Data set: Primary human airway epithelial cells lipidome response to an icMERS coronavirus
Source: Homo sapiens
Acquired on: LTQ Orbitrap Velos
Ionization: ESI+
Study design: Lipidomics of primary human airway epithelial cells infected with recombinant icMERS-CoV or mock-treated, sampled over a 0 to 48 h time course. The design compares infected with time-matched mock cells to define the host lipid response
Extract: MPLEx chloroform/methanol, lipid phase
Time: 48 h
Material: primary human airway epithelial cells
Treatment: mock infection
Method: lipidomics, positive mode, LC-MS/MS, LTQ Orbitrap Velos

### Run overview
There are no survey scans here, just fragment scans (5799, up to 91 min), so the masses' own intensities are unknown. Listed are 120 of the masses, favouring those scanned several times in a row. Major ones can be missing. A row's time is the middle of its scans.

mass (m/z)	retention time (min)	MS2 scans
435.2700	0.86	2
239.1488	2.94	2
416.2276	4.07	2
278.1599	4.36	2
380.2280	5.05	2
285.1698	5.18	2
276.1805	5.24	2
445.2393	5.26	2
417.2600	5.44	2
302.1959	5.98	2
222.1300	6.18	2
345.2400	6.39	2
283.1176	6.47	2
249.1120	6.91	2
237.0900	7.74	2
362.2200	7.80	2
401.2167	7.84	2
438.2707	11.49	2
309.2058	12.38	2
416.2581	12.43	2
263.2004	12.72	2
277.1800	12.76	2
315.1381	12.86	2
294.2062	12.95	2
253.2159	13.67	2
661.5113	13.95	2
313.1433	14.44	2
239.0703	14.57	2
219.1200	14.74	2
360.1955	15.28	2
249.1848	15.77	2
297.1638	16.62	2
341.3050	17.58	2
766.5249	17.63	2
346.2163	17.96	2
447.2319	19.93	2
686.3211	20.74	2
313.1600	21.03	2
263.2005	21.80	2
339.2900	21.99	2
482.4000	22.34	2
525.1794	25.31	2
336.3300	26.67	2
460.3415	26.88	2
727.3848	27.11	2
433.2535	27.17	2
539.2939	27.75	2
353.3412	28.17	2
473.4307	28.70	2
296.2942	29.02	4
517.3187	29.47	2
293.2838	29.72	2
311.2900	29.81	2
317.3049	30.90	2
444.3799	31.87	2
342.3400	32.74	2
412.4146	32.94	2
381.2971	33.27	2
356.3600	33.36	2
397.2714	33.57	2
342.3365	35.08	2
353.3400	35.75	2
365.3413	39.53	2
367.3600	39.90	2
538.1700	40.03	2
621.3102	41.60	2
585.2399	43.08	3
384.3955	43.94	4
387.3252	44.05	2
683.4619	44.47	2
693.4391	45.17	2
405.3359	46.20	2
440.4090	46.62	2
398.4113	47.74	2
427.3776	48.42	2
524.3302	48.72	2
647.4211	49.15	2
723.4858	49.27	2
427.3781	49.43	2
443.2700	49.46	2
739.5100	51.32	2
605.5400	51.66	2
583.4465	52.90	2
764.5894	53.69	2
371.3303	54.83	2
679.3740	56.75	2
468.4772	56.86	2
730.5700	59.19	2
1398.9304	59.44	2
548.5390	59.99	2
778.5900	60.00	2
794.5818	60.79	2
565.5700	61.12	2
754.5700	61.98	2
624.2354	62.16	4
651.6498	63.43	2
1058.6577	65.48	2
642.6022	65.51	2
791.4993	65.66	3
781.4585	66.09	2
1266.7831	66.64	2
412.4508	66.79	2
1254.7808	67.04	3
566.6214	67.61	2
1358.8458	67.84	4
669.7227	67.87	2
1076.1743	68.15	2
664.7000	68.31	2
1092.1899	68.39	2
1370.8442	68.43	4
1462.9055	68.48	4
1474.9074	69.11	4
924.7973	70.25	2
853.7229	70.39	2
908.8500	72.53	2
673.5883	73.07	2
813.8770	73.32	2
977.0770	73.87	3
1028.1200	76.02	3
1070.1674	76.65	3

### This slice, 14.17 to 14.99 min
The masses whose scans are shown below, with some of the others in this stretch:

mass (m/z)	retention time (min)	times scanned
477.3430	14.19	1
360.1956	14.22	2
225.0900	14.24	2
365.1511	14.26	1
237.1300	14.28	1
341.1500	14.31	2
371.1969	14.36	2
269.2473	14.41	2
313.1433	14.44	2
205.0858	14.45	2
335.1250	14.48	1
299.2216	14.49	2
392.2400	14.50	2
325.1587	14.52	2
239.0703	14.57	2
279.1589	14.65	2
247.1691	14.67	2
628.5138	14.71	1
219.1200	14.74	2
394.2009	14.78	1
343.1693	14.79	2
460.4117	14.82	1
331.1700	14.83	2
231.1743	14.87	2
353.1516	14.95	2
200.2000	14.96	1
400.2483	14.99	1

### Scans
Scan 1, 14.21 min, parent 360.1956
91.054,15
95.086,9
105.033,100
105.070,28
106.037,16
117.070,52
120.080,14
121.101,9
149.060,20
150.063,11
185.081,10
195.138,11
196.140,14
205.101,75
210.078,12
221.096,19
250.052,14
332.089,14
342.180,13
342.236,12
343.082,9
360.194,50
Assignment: Ion formula probably C24H26NO2+. A better scan would help confirm this. Confidence 0.69.
Peaks: 91.054: C7H7+; 95.086: C7H11+; 105.033: C7H5O+; 105.070: C8H9+; 117.070: C9H9+; 120.080: C8H10N+; 121.101: C9H13+; 149.060: C9H9O2+; 195.138: C12H19O2+; 205.101: C16H13+; 221.096: C16H13O+; 360.194: C24H26NO2+ precursor

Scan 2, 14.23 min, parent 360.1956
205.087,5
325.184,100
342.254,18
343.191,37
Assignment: Ion formula probably C24H26NO2+. A better scan would help confirm this.

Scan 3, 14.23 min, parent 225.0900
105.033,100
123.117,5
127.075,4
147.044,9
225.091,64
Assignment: Tentatively Dibenzoylmethane, O=C(CC(=O)c1ccccc1)c1ccccc1 or a related isomer (C15H12O2, [M+H]+). Confidence 0.55. Likely class: Linear 1,3-diarylpropanoids.
Peaks: 105.033: C7H5O+; 147.044: C9H7O2+ (loss of C6H6); 225.091: C15H13O2+ precursor
Chance of each structure for C15H12O2 [M+H]+: Dibenzoylmethane, O=C(CC(=O)c1ccccc1)c1ccccc1 0.42; other 0.58

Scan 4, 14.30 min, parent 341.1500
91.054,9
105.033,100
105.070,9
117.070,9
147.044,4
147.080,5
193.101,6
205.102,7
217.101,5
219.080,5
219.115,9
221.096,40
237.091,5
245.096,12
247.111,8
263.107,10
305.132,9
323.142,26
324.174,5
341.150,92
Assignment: Fragments with one fitting formula: 117.070 C9H9+, 105.070 C8H9+, 91.054 C7H7+. No formula scored well. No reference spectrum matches.

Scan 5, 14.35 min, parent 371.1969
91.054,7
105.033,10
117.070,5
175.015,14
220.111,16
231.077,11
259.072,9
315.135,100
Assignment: Neutral losses: C4H8 to 315.135. Fragments with one fitting formula: 91.054 C7H7+. No formula scored well. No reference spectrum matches.

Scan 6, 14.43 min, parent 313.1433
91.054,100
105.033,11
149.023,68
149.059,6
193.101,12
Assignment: Ion C19H21O4+, likely [M+H]+ of C19H20O4; structure open. Confidence 0.91. Likely class: Benzene and substituted derivatives.
Peaks: 91.054: C7H7+; 105.033: C7H5O+; 149.023: C8H5O3+; 149.059: C9H9O2+; 193.101: C15H13+

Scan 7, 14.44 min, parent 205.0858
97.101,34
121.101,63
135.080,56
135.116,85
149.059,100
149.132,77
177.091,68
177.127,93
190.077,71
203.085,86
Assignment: Ion formula probably C12H13O3+.

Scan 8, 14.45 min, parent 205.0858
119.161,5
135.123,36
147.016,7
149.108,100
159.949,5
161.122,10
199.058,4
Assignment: Ion formula probably C12H13O3+. A better scan would help confirm this. Some main peaks are unassigned, so the spectrum may be mixed.

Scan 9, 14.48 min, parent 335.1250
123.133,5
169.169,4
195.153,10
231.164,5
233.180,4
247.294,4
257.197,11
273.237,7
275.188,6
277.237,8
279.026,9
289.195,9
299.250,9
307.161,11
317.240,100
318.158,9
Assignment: Comes out with scan 6, and the two masses fit one molecule, C19H20O4, as [M+H]+ there and [M+Na]+ here. So this ion is probably C19H20NaO4+.

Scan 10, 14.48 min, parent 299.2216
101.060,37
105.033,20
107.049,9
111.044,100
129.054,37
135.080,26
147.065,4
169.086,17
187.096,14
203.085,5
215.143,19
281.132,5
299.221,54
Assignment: Ion formula probably C17H31O4+. Confidence 0.50.
Peaks: 101.060: C5H9O2+; 105.033: C7H5O+; 107.049: C7H7O+; 111.044: C6H7O2+; 129.054: C6H9O3+; 135.080: C9H11O+; 147.065: C6H11O4+; 169.086: C9H13O3+; 187.096: C9H15O4+; 215.143: C15H19O+; 299.221: C17H31O4+ precursor

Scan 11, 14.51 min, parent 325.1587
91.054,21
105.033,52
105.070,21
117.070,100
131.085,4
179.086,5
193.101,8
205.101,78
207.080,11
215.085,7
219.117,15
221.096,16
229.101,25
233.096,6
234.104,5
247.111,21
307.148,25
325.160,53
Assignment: The ion is C24H21O+. Confidence 0.95.
Peaks: 91.054: C7H7+; 105.033: C7H5O+; 105.070: C8H9+; 117.070: C9H9+; 131.085: C10H11+; 179.086: C14H11+; 193.101: C15H13+; 205.101: C16H13+; 207.080: C15H11O+; 215.085: C17H11+; 219.117: C17H15+; 221.096: C16H13O+; 229.101: C18H13+ (loss of C6H8O); 233.096: C17H13O+ (loss of C7H8); 247.111: C18H15O+ (loss of C6H6); 307.148: C24H19+ (loss of H2O); 325.160: C24H21O+ precursor

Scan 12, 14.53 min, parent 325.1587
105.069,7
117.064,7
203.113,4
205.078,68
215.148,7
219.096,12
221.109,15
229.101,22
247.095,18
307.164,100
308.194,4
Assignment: The ion is C24H21O+. A better scan would help confirm this. Some main peaks are unassigned, so the spectrum may be mixed.

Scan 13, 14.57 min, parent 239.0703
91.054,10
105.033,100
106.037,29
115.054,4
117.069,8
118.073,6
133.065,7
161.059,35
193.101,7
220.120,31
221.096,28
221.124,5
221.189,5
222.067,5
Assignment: Ion formula probably C15H11O3+.

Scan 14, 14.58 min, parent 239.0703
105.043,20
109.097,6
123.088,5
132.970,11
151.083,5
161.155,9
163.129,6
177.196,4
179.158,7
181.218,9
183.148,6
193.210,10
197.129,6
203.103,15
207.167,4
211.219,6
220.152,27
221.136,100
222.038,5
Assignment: Ion formula probably C15H11O3+. A better scan would help confirm this. Some main peaks are unassigned, so the spectrum may be mixed.

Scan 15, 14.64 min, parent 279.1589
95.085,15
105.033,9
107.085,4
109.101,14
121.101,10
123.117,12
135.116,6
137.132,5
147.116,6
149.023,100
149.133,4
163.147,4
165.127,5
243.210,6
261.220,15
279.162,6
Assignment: Ion C16H23O4+, likely [M+H]+ of C16H22O4; structure open. Confidence 0.96. Likely class: Benzene and substituted derivatives.
Peaks: 95.085: C7H11+; 105.033: C7H5O+; 107.085: C8H11+; 109.101: C8H13+; 121.101: C9H13+; 123.117: C9H15+; 135.116: C10H15+; 137.132: C10H17+; 147.116: C11H15+; 149.023: C8H5O3+; 149.133: C11H17+; 163.147: C12H19+; 165.127: C11H17O+
Chance of each structure for C16H22O4 [M+H]+: Dibutyl phthalate, CCCCOC(=O)c1ccccc1C(=O)OCCCC 0.20; Diisobutyl phthalate, CC(C)COC(=O)c1ccccc1C(=O)OCC(C)C 0.11; MEHP, CCCCC(CC)COC(=O)c1ccccc1C(=O)O 0.06; Octyl hydrogen phthalate, CCCCCCCCOC(=O)c1ccccc1C(=O)O 0.04; other 0.59

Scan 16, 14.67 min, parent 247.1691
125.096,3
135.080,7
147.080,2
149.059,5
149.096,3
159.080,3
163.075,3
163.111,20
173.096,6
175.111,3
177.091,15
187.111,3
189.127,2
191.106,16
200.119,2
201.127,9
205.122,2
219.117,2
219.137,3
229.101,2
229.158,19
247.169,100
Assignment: Ion C16H23O2+, likely [M+H]+ of C16H22O2; structure open. Confidence 0.94.
Peaks: 125.096: C8H13O+; 135.080: C9H11O+; 147.080: C10H11O+; 149.059: C9H9O2+ (loss of C7H14); 149.096: C10H13O+ (loss of C6H10O); 159.080: C11H11O+ (loss of C5H12O); 163.075: C10H11O2+ (loss of C6H12); 163.111: C11H15O+ (loss of C5H8O); 173.096: C12H13O+ (loss of C4H10O); 175.111: C12H15O+ (loss of C4H8O); 177.091: C11H13O2+ (loss of C5H10); 187.111: C13H15O+ (loss of C3H8O); 189.127: C13H17O+ (loss of C3H6O); 191.106: C12H15O2+ (loss of C4H8); 200.119: C14H16O+•; 201.127: C14H17O+ (loss of C2H6O); 205.122: C13H17O2+ (loss of C3H6); 219.137: C14H19O2+ (loss of C2H4); 229.158: C16H21O+ (loss of H2O); 247.169: C16H23O2+ precursor

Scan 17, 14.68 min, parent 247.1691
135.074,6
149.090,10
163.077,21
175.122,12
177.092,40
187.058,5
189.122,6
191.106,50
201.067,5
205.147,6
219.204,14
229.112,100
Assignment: Ion formula probably C16H23O2+. Some main peaks are unassigned, so the spectrum may be mixed.

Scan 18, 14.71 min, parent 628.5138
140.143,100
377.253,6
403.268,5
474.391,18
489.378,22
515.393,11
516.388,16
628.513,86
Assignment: Candidate ion formulas, none certain: C36H70NO7+, score 0.85. Assuming C36H70NO7+: assigned product ions: 516.388 C28H54NO7+, 515.393 C29H55O7+, 489.378 C27H53O7+, 403.268 C21H39O7+, 377.253 C19H37O7+, 140.143 C9H18N+. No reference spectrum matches.

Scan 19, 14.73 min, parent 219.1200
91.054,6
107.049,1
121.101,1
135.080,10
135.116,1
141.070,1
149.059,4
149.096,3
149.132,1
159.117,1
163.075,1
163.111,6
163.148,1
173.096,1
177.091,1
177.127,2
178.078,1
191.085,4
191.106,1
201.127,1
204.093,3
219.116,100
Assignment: Fragments with one fitting formula: 159.117 C12H15+, 135.116 C10H15+, 121.101 C9H13+, 91.054 C7H7+. Possible markers: 91.054 (benzyl or tropylium). No formula scored well. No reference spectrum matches.

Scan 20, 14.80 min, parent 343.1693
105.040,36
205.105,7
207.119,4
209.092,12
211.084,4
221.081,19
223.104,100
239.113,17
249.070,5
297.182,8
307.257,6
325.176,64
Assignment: Ion formula probably C24H23O2+. A better scan would help confirm this. Some main peaks are unassigned, so the spectrum may be mixed.

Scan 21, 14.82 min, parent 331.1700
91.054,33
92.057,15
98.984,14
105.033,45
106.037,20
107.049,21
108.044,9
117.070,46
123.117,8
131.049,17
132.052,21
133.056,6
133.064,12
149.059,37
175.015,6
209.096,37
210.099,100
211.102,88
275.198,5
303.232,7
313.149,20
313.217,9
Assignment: Fragments with one fitting formula: 123.117 C9H15+, 117.070 C9H9+, 108.044 C6H6NO+, 91.054 C7H7+. Possible markers: 91.054 (benzyl or tropylium). No formula scored well. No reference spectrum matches.

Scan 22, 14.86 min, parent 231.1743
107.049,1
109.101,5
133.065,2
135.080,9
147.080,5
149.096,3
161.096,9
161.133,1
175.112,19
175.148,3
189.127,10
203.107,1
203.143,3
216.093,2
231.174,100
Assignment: The ion is C16H23O+. Confidence 0.99.
Peaks: 107.049: C7H7O+; 109.101: C8H13+; 133.065: C9H9O+ (loss of C7H14); 135.080: C9H11O+ (loss of C7H12); 147.080: C10H11O+ (loss of C6H12); 149.096: C10H13O+ (loss of C6H10); 161.096: C11H13O+ (loss of C5H10); 161.133: C12H17+ (loss of C4H6O); 175.112: C12H15O+ (loss of C4H8); 175.148: C13H19+ (loss of C3H4O); 189.127: C13H17O+ (loss of C3H6); 203.143: C14H19O+ (loss of C2H4); 231.174: C16H23O+ precursor

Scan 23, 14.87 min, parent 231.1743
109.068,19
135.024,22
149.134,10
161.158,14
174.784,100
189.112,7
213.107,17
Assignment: The ion is C16H23O+. A better scan would help confirm this. Some main peaks are unassigned, so the spectrum may be mixed.

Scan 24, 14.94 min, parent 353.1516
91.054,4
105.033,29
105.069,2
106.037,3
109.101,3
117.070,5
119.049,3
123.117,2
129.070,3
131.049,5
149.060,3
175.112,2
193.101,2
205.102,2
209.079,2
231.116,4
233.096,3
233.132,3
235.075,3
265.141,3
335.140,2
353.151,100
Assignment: Fragments with one fitting formula: 129.070 C10H9+, 123.117 C9H15+, 117.070 C9H9+, 109.101 C8H13+, 105.069 C8H9+, 91.054 C7H7+. Candidate ion formulas, none certain: C17H25N2O4S+, score 0.16. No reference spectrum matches.

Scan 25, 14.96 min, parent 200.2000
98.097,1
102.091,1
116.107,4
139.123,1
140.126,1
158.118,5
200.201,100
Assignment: Ion C12H26NO+, likely [M+H]+ of C12H25NO; structure open.

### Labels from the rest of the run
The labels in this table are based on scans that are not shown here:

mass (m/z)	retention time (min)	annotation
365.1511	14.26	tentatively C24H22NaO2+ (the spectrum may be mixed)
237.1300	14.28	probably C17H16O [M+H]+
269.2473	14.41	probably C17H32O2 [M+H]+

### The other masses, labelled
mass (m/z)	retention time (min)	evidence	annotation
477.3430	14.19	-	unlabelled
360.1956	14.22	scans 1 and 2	tentatively C24H26NO2+
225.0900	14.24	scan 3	tentatively Dibenzoylmethane or an isomer, C15H12O2 [M+H]+
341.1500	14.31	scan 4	unlabelled
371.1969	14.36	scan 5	unlabelled
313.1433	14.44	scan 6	probably C19H20O4 [M+H]+
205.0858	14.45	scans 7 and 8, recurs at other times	tentatively C12H13O3+ (perhaps background, or a peak's tail)
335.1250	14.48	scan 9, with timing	probably [M+Na]+ of the molecule that gives 313.1433 (C19H20O4)
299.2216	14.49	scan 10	tentatively C17H31O4+
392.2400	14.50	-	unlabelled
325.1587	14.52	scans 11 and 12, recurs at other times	C24H21O+ (perhaps background, or a peak's tail)
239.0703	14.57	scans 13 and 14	tentatively C15H11O3+
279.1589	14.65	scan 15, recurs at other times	probably C16H22O4 [M+H]+ (perhaps background, or a peak's tail)
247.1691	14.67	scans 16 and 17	probably C16H22O2 [M+H]+
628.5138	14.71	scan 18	unlabelled
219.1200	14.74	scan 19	unlabelled
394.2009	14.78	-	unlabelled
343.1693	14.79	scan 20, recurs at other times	tentatively C24H23O2+ (the spectrum may be mixed) (perhaps background, or a peak's tail)
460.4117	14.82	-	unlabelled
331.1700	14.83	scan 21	unlabelled
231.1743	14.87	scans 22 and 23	C16H23O+
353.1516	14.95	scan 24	unlabelled
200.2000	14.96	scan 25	probably C12H25NO [M+H]+
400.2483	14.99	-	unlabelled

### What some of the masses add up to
- At 14.44 min, 2 masses probably come from one molecule, C19H20O4: 313.1433 [M+H]+ and 335.1250 [M+Na]+.